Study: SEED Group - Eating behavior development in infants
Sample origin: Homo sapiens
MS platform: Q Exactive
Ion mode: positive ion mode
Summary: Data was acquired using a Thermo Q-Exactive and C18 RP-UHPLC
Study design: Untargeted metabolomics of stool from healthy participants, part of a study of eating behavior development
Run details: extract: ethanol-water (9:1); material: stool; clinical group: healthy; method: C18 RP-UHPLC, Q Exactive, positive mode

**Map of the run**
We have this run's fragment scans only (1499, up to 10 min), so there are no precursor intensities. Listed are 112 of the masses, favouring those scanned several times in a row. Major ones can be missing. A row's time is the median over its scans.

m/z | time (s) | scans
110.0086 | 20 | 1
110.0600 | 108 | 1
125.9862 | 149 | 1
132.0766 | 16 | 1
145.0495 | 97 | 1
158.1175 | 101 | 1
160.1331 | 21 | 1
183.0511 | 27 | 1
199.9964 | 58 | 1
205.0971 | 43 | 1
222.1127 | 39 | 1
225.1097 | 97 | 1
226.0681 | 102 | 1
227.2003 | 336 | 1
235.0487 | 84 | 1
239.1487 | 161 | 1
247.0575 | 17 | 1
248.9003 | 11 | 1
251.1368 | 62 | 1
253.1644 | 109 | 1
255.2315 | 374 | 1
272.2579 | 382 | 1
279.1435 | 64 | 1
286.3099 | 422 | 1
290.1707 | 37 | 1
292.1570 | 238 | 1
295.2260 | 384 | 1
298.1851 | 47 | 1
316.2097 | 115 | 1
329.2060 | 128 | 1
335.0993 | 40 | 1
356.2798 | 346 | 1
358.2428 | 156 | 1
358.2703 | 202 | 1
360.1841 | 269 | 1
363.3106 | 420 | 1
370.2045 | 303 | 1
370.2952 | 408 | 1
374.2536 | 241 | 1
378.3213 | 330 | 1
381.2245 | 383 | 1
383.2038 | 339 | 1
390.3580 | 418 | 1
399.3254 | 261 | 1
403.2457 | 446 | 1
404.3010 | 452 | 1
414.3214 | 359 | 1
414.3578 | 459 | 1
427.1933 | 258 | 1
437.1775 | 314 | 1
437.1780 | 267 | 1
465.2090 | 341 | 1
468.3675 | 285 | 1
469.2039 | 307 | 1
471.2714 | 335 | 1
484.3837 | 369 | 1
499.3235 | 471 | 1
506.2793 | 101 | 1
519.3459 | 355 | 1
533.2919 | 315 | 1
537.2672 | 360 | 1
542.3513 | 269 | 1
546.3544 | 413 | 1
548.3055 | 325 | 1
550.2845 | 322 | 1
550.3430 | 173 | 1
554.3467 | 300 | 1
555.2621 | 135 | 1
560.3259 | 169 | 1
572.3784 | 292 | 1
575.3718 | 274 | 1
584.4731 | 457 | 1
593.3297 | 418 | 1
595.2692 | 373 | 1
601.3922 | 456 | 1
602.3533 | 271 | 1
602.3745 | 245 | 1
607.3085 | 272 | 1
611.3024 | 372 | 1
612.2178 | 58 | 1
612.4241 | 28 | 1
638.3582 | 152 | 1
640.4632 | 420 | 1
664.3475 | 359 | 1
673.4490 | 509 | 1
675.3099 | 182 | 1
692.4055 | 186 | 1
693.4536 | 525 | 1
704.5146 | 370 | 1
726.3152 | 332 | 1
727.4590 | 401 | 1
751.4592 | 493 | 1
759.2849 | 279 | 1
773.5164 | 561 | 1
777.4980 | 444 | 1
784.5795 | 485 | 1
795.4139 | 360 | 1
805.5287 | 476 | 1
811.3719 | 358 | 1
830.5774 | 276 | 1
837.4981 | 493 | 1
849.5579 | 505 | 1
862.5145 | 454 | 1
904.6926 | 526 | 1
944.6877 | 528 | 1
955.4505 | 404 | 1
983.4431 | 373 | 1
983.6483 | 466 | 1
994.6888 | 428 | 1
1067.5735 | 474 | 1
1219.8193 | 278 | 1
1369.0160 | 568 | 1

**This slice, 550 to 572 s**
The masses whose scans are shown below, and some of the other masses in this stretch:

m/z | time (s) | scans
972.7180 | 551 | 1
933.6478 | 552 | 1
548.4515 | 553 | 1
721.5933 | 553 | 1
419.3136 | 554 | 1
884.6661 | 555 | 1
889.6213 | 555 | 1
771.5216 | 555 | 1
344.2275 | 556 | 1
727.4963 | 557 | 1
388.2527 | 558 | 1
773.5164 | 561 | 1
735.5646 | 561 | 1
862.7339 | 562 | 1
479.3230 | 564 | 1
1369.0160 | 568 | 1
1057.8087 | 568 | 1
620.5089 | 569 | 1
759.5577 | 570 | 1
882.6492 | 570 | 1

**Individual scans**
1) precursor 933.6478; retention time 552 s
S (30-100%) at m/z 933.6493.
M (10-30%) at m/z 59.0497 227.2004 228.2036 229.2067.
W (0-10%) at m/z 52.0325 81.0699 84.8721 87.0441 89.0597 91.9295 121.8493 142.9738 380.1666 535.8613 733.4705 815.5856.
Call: Ion formula probably C48H94NaO15+. Confidence 0.80.
Peak formulas, by exact mass: 59.0497 C3H7O+; 81.0699 C6H9+; 87.0441 C4H7O2+; 89.0597 C4H9O2+; 227.2004 C14H27O2+; 733.4705 C36H70NaO13+; 933.6493 precursor

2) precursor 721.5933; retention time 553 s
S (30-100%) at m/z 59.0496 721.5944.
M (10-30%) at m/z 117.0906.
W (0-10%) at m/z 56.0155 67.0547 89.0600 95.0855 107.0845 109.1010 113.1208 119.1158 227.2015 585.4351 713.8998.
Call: Tentatively CCCCCCCCCCCCCCCCCC(=O)OCCOCCOCCOCCOC(=O)CCCCCCCCCCCCCCC or a related isomer (C42H82O7, [M+Na]+). Another ion of the same compound would help confirm this. Confidence 0.58.
Peak formulas, by exact mass: 59.0496 C3H7O+; 67.0547 C5H7+; 95.0855 C7H11+; 107.0845 C8H11+; 109.1010 C8H13+; 117.0906 C6H13O2+; 227.2015 C14H27O2+; 721.5944 precursor

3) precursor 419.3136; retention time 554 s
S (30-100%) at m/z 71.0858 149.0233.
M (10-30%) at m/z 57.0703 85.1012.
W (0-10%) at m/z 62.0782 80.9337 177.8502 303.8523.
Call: Fragments with one fitting formula: 85.1012 C6H13+, 71.0858 C5H11+, 57.0703 C4H9+. Candidate ion formulas, none certain: C26H43O4+ 0.42. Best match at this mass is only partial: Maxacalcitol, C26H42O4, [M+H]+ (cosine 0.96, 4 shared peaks).

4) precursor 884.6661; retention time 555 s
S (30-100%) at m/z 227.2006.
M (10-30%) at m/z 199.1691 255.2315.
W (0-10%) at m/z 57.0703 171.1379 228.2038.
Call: C46H94NO14+; most likely C46H90O14 as [M+NH4]+. No structure assigned. Confidence 0.95.
Peak formulas, by exact mass: 199.1691 C12H23O2+; 227.2006 C14H27O2+; 255.2315 C16H31O2+

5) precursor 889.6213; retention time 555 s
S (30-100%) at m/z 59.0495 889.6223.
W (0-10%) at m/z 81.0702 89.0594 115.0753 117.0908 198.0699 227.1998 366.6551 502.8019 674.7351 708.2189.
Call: Comes out with scan 4, and the two masses fit one molecule, C46H90O14, as [M+NH4]+ there and [M+Na]+ here. Tentatively CCCCCCCCCCCC(=O)OCCOCCOCCOCCOCCOCCOCCOCCOCCOCCOCCOC(=O)CCCCCCCCCCC or a related isomer (C46H90O14, [M+Na]+). Confidence 0.62. Class: Glycerolipids. This scan alone may not settle the call.
Peak formulas, by exact mass: 59.0495 C3H7O+; 81.0702 C6H9+; 89.0594 C4H9O2+; 115.0753 C6H11O2+; 117.0908 C6H13O2+; 227.1998 C14H27O2+; 889.6223 precursor

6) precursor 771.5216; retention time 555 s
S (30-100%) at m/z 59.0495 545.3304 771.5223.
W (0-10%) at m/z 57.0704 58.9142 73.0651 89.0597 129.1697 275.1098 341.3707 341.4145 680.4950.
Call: Fragments with one fitting formula: 89.0597 C4H9O2+, 73.0651 C4H9O+, 59.0495 C3H7O+, 57.0704 C4H9+. Often a marker: 89.0597 (polyethylene glycol unit); isomers are possible.

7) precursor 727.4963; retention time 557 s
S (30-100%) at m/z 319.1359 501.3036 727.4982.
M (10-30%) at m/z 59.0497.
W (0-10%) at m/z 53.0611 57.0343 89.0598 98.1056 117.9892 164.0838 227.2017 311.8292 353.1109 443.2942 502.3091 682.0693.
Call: Fragments with one fitting formula: 89.0598 C4H9O2+, 59.0497 C3H7O+.

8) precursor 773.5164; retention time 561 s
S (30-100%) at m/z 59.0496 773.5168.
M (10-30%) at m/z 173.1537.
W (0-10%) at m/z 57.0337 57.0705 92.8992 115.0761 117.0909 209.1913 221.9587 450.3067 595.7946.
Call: Ion formula probably C40H78KO11+. Another ion of the same compound would help confirm this. Confidence 0.65.
Peak formulas, by exact mass: 57.0337 C3H5O+; 57.0705 C4H9+; 59.0496 C3H7O+; 115.0761 C6H11O2+; 117.0909 C6H13O2+; 173.1537 C10H21O2+; 773.5168 precursor

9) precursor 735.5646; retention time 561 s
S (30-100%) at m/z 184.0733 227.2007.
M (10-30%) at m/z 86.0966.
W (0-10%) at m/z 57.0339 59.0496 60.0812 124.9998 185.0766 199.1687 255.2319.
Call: Candidate ion formulas, none certain: C39H80N2O8P+ 0.74. The first would be C39H79N2O8P as [M+H]+. Under C39H80N2O8P+: fragments: 255.2319 C16H31O2+, 227.2007 C14H27O2+, 199.1687 C12H23O2+, 184.0733 C5H15NO4P+, 124.9998 C2H6O4P+, 86.0966 C5H12N+, 59.0496 C3H7O+, 57.0339 C3H5O+.

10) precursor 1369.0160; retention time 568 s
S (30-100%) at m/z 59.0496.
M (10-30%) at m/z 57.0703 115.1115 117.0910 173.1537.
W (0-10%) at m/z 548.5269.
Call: Fragments with one fitting formula: 173.1537 C10H21O2+, 117.0910 C6H13O2+, 59.0496 C3H7O+, 57.0703 C4H9+.

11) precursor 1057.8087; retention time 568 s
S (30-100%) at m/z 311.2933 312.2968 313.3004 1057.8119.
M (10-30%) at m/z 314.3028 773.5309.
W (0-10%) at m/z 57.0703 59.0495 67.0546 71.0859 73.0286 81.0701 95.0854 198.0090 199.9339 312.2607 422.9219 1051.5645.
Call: Fragments with one fitting formula: 95.0854 C7H11+, 59.0495 C3H7O+.

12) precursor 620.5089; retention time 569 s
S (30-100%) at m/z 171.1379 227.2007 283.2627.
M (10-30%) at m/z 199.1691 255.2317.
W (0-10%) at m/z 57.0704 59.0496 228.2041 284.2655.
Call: Tentatively CCCCCCCCCCCCCCCC(=O)OCCOCCOCCOCCOCCOC(=O)CCCCCCC or a related isomer (C34H66O8, [M+NH4]+). Confidence 0.52. Class: Fatty Acyls.
Peak formulas, by exact mass: 171.1379 C10H19O2+; 199.1691 C12H23O2+; 227.2007 C14H27O2+; 255.2317 C16H31O2+; 283.2627 C18H35O2+

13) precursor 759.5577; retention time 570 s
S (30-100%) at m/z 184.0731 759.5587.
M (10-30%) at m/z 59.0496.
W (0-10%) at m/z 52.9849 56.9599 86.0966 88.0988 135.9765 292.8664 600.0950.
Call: Fragments with one fitting formula: 86.0966 C5H12N+, 59.0496 C3H7O+.

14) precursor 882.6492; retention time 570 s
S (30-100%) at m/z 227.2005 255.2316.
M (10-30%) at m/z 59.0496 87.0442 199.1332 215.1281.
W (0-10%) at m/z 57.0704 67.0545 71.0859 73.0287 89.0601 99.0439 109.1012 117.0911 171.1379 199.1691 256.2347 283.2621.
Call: Fragments with one fitting formula: 117.0911 C6H13O2+, 87.0442 C4H7O2+, 59.0496 C3H7O+.

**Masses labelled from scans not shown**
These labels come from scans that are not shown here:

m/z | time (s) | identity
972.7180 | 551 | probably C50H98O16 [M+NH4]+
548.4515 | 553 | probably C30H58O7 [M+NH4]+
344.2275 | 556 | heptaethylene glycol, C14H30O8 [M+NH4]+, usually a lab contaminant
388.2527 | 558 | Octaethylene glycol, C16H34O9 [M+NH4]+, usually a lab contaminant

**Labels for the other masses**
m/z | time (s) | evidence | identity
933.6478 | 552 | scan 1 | tentatively C48H94NaO15+
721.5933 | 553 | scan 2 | tentatively CCCCCCCCCCCCCCCCCC(=O)OCCOCCOCCOCCOC(=O)CCCCCCCCCCCCCCC or an isomer, C42H82O7 [M+Na]+, usually a lab contaminant
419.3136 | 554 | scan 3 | no label
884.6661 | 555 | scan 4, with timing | probably [M+NH4]+ of the molecule that gives 889.6213 (C46H90O14), usually a lab contaminant
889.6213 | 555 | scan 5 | tentatively CCCCCCCCCCCC(=O)OCCOCCOCCOCCOCCOCCOCCOCCOCCOCCOCCOC(=O)CCCCCCCCCCC or an isomer, C46H90O14 [M+Na]+, usually a lab contaminant
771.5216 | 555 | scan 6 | no label
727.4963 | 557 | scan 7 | no label
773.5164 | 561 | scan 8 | tentatively C40H78KO11+
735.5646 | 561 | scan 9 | no label
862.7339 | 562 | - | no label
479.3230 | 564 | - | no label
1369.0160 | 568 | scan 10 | no label
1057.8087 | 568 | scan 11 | no label
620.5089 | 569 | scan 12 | tentatively CCCCCCCCCCCCCCCC(=O)OCCOCCOCCOCCOCCOC(=O)CCCCCCC or an isomer, C34H66O8 [M+NH4]+, usually a lab contaminant
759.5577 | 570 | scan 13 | no label
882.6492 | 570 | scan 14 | no label

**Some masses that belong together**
- At 555 s, 2 masses probably come from one molecule, tentatively CCCCCCCCCCCC(=O)OCCOCCOCCOCCOCCOCCOCCOCCOCCOCCOCCOC(=O)CCCCCCCCCCC or an isomer (C46H90O14), usually a lab contaminant: 889.6213 [M+Na]+ and 884.6661 [M+NH4]+.